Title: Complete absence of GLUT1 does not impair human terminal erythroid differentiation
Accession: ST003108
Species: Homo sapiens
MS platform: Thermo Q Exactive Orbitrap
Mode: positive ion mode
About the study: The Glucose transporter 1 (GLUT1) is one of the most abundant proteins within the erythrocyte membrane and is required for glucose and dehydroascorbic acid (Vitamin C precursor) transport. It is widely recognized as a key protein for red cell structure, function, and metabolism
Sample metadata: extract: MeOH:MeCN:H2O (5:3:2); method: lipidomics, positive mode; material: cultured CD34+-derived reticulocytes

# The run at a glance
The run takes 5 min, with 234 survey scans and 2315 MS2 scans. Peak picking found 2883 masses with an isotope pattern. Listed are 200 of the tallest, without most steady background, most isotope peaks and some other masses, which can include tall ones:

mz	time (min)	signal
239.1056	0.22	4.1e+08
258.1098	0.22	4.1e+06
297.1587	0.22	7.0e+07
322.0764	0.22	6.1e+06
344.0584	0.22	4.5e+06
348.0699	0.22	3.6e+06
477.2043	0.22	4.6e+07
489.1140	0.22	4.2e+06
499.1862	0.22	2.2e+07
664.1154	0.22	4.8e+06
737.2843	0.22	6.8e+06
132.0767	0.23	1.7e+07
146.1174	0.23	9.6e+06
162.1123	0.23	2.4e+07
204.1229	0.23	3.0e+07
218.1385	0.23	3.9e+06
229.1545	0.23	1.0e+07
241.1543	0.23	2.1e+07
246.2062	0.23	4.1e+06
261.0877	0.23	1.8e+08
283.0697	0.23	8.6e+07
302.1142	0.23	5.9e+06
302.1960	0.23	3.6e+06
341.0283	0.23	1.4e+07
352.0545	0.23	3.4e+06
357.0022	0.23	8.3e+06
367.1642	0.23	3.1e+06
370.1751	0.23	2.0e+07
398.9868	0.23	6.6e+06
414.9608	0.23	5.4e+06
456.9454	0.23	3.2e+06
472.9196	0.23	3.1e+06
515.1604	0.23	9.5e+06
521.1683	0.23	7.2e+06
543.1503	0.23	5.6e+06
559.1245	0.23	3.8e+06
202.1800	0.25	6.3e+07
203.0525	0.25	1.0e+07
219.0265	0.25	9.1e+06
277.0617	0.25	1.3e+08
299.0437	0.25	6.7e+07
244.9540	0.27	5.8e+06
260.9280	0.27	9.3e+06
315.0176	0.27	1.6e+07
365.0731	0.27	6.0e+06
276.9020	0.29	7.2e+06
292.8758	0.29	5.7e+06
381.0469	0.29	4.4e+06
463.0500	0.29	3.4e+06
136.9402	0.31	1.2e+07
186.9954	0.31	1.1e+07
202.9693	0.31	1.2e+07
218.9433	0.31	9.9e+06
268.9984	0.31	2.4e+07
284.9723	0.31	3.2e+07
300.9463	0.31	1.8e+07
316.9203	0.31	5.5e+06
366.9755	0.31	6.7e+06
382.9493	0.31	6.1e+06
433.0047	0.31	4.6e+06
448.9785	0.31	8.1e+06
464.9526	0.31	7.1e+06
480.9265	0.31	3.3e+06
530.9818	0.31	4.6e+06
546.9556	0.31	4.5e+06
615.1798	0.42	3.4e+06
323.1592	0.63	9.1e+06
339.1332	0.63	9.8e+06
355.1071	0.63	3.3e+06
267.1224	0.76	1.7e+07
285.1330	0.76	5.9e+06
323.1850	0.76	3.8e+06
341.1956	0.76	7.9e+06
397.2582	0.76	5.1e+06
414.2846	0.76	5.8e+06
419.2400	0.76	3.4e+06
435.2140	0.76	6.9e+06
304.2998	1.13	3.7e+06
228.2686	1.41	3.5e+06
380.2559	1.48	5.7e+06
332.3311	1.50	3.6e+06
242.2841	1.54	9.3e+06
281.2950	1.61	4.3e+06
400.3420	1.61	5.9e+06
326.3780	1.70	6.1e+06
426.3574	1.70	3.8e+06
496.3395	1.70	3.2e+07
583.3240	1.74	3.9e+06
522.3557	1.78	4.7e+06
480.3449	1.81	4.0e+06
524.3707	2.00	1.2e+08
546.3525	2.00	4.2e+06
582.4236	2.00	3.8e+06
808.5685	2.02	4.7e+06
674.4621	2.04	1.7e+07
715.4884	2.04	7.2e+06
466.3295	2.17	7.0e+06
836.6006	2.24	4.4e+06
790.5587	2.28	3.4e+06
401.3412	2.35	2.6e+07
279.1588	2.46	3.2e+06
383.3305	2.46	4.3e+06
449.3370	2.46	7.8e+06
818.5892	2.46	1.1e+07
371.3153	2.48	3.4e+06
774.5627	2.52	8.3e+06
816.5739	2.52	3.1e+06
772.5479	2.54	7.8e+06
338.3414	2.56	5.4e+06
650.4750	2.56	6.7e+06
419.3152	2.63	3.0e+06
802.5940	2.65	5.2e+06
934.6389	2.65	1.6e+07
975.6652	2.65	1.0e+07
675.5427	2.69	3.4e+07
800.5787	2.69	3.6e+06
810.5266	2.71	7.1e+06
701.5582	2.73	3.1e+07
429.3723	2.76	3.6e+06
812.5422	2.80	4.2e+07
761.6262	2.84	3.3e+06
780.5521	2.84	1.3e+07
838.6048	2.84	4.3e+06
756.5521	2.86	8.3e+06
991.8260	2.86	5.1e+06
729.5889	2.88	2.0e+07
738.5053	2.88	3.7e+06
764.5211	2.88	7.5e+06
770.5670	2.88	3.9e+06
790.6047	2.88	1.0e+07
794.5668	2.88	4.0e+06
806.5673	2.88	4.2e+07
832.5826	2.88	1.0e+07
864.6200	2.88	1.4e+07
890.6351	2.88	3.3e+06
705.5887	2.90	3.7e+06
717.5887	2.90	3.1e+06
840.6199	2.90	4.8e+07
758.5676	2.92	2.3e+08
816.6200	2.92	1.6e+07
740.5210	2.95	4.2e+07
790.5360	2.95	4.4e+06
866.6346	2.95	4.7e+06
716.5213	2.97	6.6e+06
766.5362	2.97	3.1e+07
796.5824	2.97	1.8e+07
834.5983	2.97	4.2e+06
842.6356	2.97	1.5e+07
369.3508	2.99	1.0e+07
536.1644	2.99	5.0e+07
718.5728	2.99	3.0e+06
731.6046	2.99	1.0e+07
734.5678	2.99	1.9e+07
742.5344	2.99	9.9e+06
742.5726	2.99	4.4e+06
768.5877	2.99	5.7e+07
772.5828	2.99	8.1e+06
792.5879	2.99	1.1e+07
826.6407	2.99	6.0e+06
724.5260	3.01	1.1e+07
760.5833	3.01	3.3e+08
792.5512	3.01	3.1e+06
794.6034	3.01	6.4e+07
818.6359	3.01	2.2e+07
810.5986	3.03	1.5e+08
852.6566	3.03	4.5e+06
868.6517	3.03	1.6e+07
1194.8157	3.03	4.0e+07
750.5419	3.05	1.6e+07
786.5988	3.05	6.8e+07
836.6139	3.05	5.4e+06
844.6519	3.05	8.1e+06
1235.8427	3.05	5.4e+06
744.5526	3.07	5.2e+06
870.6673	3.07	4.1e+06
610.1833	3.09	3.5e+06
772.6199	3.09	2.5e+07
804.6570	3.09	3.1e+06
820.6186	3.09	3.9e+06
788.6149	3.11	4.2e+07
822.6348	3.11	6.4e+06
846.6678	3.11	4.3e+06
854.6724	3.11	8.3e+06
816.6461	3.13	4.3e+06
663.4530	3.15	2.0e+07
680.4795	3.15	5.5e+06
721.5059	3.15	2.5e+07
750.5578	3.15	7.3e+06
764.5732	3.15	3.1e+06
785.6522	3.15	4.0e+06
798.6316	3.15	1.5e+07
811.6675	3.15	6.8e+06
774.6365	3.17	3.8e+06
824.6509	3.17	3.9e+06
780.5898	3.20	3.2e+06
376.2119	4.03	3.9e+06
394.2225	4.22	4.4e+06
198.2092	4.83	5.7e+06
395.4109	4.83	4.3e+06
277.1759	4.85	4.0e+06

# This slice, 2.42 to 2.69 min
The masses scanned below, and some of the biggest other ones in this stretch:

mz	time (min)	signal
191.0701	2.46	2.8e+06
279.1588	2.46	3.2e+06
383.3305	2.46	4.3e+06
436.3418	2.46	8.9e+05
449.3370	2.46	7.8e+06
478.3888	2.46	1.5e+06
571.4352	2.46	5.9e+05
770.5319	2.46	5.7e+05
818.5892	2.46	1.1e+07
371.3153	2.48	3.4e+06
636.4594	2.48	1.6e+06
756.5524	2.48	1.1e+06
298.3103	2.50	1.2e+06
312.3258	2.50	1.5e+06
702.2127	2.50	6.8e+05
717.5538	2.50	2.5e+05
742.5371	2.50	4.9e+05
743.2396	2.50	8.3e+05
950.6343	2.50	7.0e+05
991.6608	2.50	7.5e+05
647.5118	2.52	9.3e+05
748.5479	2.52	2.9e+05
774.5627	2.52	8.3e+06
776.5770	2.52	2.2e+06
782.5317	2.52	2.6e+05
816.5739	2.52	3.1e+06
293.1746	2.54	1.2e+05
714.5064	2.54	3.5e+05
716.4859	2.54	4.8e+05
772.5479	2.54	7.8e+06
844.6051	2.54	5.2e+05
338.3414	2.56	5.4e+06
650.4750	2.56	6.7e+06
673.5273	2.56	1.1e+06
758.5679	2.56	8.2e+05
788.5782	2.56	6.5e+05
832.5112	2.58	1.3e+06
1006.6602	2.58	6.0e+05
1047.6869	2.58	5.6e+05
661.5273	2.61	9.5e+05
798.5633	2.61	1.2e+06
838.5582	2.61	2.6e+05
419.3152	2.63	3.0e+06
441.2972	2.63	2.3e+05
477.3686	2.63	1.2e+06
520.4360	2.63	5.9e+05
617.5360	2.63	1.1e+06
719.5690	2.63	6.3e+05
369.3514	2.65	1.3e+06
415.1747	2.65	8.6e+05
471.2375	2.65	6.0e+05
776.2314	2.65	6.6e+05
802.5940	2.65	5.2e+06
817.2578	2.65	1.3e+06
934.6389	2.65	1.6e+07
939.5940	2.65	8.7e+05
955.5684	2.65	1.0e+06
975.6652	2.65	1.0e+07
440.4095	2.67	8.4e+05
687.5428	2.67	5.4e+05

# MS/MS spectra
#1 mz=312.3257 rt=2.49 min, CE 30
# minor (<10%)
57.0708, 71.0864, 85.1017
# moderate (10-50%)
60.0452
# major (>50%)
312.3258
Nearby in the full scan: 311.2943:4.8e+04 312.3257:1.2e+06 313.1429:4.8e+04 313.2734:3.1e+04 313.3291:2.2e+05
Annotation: Tentatively N-octadecylacetamide, CCCCCCCCCCCCCCCCCCNC(C)=O or a related isomer (C20H41NO, [M+H]+). (p = 0.69).
Fragment ions:
- 57.0708 C4H9+
- 60.0452 C2H6NO+
- 71.0864 C5H11+
- 85.1017 C6H13+
- 312.3258 C20H42NO+ (precursor)

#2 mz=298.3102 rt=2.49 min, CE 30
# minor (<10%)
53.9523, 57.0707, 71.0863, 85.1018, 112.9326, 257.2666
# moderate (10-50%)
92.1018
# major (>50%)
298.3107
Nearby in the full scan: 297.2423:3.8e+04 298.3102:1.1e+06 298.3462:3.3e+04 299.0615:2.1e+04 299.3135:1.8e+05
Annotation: Ion formula C19H40NO+; adduct and structure open. (p = 1.00).
Fragment ions:
- 57.0707 C4H9+
- 71.0863 C5H11+
- 85.1018 C6H13+
- 298.3107 C19H40NO+ (precursor)

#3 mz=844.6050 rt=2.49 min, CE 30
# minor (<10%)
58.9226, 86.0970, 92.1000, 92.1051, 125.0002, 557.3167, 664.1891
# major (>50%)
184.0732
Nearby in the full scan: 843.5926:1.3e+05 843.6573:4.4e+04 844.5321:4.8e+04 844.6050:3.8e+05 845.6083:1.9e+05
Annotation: A weak lead: PC 38:3;O2, C46H86NO10P, [M+H]+. A better scan would help confirm this. (p = 0.69).
Fragment ions:
- 86.0970 C5H12N+
- 125.0002 C2H6O4P+
- 184.0732 C5H15NO4P+

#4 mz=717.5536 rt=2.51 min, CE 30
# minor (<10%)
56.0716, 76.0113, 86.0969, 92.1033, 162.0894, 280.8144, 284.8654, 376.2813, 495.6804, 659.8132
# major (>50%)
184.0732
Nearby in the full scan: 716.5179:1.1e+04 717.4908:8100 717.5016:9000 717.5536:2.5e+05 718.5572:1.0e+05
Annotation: Ion formula probably C39H78N2O7P+. (p = 0.72).
Fragment ions:
- 86.0969 C5H12N+
- 184.0732 C5H15NO4P+

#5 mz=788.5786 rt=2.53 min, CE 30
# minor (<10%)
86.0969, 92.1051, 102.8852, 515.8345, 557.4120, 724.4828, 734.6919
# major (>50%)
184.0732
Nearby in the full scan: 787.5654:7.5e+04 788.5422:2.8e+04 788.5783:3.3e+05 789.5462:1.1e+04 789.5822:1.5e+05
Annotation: C43H83NO9P+; most likely C43H82NO9P as [M+H]+. No structure assigned. (p = 0.76). Class: Glycerophospholipids. A better scan would help confirm this.
Fragment ions:
- 86.0969 C5H12N+
- 184.0732 C5H15NO4P+

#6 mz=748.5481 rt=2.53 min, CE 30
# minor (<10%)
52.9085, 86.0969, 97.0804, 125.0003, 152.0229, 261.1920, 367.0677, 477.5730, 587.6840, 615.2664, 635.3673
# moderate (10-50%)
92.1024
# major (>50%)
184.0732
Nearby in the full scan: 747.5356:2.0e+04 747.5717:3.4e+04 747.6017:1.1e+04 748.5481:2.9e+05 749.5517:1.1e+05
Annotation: Formula candidates: C40H79NO9P+ 0.71. The first would be C40H78NO9P as [M+H]+. Assuming C40H79NO9P+: peaks explained: 184.0732 C5H15NO4P+, 125.0003 C2H6O4P+, 86.0969 C5H12N+.

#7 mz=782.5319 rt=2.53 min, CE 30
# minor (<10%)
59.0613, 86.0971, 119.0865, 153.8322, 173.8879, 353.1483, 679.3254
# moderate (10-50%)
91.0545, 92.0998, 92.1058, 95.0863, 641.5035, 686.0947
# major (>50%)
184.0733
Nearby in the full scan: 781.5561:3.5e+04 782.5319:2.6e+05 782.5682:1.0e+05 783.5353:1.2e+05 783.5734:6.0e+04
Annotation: Ion formula probably C43H77NO9P+.
Fragment ions:
- 86.0971 C5H12N+
- 91.0545 C7H7+
- 95.0863 C7H11+
- 119.0865 C9H11+
- 184.0733 C5H15NO4P+
- 641.5035 C40H67NO5+•

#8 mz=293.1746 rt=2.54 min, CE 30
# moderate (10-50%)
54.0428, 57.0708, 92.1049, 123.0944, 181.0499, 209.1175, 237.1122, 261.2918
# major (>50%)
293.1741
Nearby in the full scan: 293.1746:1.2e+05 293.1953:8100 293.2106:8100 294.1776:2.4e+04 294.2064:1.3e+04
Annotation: Ion formula probably C17H25O4+. (p = 0.71).
Fragment ions:
- 57.0708 C4H9+
- 181.0499 C9H9O4+
- 209.1175 C12H17O3+
- 237.1122 C13H17O4+
- 293.1741 C17H25O4+ (precursor)

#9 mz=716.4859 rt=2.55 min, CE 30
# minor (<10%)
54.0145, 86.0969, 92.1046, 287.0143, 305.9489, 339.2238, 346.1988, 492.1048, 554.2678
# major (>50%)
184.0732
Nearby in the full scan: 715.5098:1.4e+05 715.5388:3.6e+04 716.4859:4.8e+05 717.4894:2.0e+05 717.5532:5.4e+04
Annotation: A weak lead: PS 32:1, C38H72NO10P, [M+H-H2O]+. (p = 0.53).
Fragment ions:
- 86.0969 C5H12N+
- 184.0732 C5H15NO4P+

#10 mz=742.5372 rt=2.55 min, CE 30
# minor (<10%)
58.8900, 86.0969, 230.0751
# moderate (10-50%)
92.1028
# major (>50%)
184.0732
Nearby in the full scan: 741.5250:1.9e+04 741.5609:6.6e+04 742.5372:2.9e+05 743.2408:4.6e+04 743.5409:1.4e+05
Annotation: Ion formula probably C41H77NO8P+. (p = 0.81).
Fragment ions:
- 86.0969 C5H12N+
- 184.0732 C5H15NO4P+

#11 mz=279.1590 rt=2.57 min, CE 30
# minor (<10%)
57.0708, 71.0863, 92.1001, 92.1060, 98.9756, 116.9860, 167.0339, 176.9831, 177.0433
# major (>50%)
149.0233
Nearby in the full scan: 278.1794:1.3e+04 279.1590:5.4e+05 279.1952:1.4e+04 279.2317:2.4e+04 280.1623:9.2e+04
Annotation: Tentatively MEHP, CCCCC(CC)COC(=O)c1ccccc1C(=O)O (C16H22O4, [M+H]+). (p = 0.55).
Possible structures for C16H22O4 [M+H]+ (probability):
- MEHP, CCCCC(CC)COC(=O)c1ccccc1C(=O)O, p=0.55
- Dibutyl phthalate, CCCCOC(=O)c1ccccc1C(=O)OCCCC, p=0.08
- Octyl hydrogen phthalate, CCCCCCCCOC(=O)c1ccccc1C(=O)O, p=0.06
- Diisobutyl phthalate, CC(C)COC(=O)c1ccccc1C(=O)OCC(C)C, p=0.04
- not listed, p=0.27
Fragment ions:
- 57.0708 C4H9+
- 71.0863 C5H11+
- 149.0233 C8H5O3+

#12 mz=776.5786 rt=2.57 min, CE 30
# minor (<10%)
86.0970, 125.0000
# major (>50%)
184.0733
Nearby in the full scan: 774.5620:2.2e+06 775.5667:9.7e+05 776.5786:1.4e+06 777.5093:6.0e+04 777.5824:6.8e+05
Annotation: C42H83NO9P+; most likely C42H82NO9P as [M+H]+. No structure assigned. (p = 0.85).
Fragment ions:
- 86.0970 C5H12N+
- 184.0733 C5H15NO4P+

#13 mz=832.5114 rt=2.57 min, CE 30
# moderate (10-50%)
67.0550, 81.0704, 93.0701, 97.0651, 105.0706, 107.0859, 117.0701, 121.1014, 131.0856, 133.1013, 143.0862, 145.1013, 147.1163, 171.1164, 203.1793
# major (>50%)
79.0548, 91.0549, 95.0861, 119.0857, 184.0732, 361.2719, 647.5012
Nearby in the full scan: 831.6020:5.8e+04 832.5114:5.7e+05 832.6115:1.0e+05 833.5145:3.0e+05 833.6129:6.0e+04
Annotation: Probably PS 40:8, C46H74NO10P, as [M+H]+. (p = 0.74).
Fragment ions:
- 67.0550 C5H7+
- 79.0548 C6H7+
- 81.0704 C6H9+
- 91.0549 C7H7+
- 93.0701 C7H9+
- 95.0861 C7H11+
- 97.0651 C6H9O+
- 105.0706 C8H9+
- 107.0859 C8H11+
- 117.0701 C9H9+
- 119.0857 C9H11+
- 121.1014 C9H13+
- 131.0856 C10H11+
- 133.1013 C10H13+
- 143.0862 C11H11+
- 145.1013 C11H13+
- 147.1163 C11H15+
- 171.1164 C13H15+
- 184.0732 C5H15NO4P+
- 203.1793 C15H23+

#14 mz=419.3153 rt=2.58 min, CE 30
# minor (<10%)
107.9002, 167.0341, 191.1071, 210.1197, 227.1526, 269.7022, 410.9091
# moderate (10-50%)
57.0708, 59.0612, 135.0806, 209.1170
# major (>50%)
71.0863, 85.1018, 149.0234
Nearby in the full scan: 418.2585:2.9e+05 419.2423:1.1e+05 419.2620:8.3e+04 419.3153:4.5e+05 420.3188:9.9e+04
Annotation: Small ions: 149.0234 C8H5O3+, 135.0806 C9H11O+, 85.1018 C6H13+. Commonly read as 149.0234 (phthalate), though other structures fit.

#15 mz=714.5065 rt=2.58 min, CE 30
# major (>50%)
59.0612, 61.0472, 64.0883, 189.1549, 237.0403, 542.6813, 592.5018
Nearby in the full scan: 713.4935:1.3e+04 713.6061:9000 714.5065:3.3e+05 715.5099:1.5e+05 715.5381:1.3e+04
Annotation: Ion formula probably C39H73NO8P+. This ion alone may not settle the call. Much of the strong signal is not assigned to this ion.

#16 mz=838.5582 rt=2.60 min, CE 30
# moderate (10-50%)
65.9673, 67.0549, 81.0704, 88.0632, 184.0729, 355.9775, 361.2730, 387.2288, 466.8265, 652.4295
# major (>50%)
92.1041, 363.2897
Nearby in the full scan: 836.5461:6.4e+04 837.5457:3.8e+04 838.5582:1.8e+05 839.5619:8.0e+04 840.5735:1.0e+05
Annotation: Ion formula probably C46H81NO10P+. A better scan would help confirm this.

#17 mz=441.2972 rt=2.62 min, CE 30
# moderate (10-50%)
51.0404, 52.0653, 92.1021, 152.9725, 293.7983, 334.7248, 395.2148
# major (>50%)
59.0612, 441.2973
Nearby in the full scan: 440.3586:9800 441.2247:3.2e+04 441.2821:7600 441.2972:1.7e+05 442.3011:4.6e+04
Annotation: Ion formula C26H42NaO4+; adduct and structure open. This ion alone may not settle the call. Much of the strong signal is not assigned to this ion.

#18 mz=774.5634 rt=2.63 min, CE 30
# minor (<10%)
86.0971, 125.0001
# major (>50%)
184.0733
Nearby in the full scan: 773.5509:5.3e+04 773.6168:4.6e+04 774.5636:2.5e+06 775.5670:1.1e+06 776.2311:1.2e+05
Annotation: Probably PC 34:2;O, C42H80NO9P, as [M+H]+. (p = 0.86).
Fragment ions:
- 86.0971 C5H12N+
- 184.0733 C5H15NO4P+

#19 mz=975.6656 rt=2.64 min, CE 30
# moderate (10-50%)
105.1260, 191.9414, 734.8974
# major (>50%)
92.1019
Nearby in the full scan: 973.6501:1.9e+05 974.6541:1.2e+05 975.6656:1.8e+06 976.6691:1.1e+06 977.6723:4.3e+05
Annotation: Ion formula probably C58H91N2O10+. This ion alone may not settle the call. Much of the strong signal is not assigned to this ion.

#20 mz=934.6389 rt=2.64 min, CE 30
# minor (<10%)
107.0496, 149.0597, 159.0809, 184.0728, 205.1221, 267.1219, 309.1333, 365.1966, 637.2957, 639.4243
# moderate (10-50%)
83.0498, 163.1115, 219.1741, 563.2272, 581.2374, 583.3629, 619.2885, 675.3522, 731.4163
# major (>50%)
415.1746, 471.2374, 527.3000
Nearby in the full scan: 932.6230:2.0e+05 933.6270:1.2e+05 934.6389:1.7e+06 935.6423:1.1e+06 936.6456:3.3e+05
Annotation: Ion formula probably C56H88NO10+.

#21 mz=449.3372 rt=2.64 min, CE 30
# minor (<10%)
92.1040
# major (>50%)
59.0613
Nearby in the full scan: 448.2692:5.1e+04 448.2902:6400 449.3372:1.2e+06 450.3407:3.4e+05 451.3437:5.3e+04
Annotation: Ion formula probably C26H45N2O4+. (p = 0.56).
Fragment ions:
- 59.0613 C2H7N2+

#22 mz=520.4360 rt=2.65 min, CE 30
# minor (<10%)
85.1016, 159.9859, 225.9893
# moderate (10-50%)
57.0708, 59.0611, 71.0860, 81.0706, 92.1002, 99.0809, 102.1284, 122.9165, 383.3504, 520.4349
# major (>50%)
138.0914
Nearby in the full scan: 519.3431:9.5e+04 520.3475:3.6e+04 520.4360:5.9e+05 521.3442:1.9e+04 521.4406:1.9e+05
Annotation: Small ions: 138.0914 C8H12NO+, 102.1284 C6H16N+, 99.0809 C6H11O+, 85.1016 C6H13+, 81.0706 C6H9+, 71.0860 C5H11+.

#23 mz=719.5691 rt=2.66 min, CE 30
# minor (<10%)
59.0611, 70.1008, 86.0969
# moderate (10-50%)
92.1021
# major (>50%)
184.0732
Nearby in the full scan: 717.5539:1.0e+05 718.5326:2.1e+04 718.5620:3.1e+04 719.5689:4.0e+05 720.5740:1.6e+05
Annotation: Ion formula probably C39H80N2O7P+. (p = 0.81).
Fragment ions:
- 86.0969 C5H12N+
- 184.0732 C5H15NO4P+

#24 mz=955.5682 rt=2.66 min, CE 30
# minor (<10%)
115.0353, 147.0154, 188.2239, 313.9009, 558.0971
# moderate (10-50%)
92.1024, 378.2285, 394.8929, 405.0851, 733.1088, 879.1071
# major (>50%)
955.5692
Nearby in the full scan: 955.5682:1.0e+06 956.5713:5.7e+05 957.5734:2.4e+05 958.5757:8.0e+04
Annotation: Elutes with scan 20, and the two masses fit one molecule, C56H84O10, as [M+NH4]+ there and [M+K]+ here. The ion is then C56H84KO10+.

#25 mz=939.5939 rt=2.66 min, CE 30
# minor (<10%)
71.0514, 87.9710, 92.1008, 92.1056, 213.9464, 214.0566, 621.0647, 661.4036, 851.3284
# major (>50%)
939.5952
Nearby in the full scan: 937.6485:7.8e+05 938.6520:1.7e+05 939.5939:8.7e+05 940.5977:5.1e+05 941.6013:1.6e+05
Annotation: Elutes with scan 20, and together they fit one molecule, C56H84O10, as [M+NH4]+ there and [M+Na]+ here. That would make the ion C56H84NaO10+.

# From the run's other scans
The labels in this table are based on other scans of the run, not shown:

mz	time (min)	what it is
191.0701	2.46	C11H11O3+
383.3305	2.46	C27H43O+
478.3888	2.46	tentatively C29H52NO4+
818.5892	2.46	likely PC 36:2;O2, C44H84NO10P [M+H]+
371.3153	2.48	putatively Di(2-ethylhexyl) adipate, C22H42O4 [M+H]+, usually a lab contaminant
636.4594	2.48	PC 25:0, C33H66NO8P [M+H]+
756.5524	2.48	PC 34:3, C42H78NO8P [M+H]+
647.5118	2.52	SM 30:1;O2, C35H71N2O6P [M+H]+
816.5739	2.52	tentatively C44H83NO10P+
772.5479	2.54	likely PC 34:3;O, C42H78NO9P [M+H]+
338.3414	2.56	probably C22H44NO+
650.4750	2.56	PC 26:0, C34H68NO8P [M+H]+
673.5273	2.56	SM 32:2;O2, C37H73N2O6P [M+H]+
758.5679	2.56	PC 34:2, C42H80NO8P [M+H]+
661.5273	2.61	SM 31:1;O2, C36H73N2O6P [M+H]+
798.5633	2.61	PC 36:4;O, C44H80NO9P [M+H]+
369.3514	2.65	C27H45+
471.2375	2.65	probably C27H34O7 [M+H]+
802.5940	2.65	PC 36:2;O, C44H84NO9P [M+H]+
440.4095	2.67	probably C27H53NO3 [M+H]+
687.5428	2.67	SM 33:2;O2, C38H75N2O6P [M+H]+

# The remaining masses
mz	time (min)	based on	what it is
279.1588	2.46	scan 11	tentatively MEHP, C16H22O4 [M+H]+, usually a lab contaminant
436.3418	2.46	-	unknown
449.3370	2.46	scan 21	tentatively C26H45N2O4+
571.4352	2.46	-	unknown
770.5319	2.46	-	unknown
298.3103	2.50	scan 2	C19H40NO+
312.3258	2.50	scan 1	tentatively N-octadecylacetamide or an isomer, C20H41NO [M+H]+
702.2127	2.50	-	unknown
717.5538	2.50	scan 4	tentatively C39H78N2O7P+
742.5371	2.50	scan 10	tentatively C41H77NO8P+
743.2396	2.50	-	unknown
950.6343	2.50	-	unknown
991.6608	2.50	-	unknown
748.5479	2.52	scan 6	unknown
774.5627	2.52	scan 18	likely PC 34:2;O, C42H80NO9P [M+H]+
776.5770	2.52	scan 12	probably C42H82NO9P [M+H]+
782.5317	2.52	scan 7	tentatively C43H77NO9P+
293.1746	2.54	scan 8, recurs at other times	tentatively C17H25O4+ (perhaps background, or a peak's tail)
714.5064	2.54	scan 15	tentatively C39H73NO8P+ (the spectrum may be mixed)
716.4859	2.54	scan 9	tentatively PS 32:1, C38H72NO10P [M+H-H2O]+
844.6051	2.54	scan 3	tentatively PC 38:3;O2, C46H86NO10P [M+H]+
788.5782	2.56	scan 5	probably C43H82NO9P [M+H]+
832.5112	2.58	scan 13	likely PS 40:8, C46H74NO10P [M+H]+
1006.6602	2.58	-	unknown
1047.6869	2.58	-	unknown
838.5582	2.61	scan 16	tentatively C46H81NO10P+
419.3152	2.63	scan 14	unknown
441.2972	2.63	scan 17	probably C26H42NaO4+ (the spectrum may be mixed)
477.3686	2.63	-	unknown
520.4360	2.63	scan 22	unknown
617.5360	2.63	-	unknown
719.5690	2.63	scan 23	tentatively C39H80N2O7P+
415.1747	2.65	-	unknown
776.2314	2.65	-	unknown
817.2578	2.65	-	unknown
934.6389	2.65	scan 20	tentatively C56H88NO10+, which with 939.5940 and 955.5684 fits [M+NH4]+ of C56H84O10
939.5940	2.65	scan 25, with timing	probably [M+Na]+ of the molecule that gives 934.6389 (tentatively C56H84O10)
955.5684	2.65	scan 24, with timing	probably [M+K]+ of the molecule that gives 934.6389 (tentatively C56H84O10)
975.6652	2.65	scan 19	tentatively C58H91N2O10+ (the spectrum may be mixed)

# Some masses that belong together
- At 2.65 min, 3 masses probably come from one molecule, C56H84O10: 934.6389 [M+NH4]+, 939.5940 [M+Na]+ and 955.5684 [M+K]+.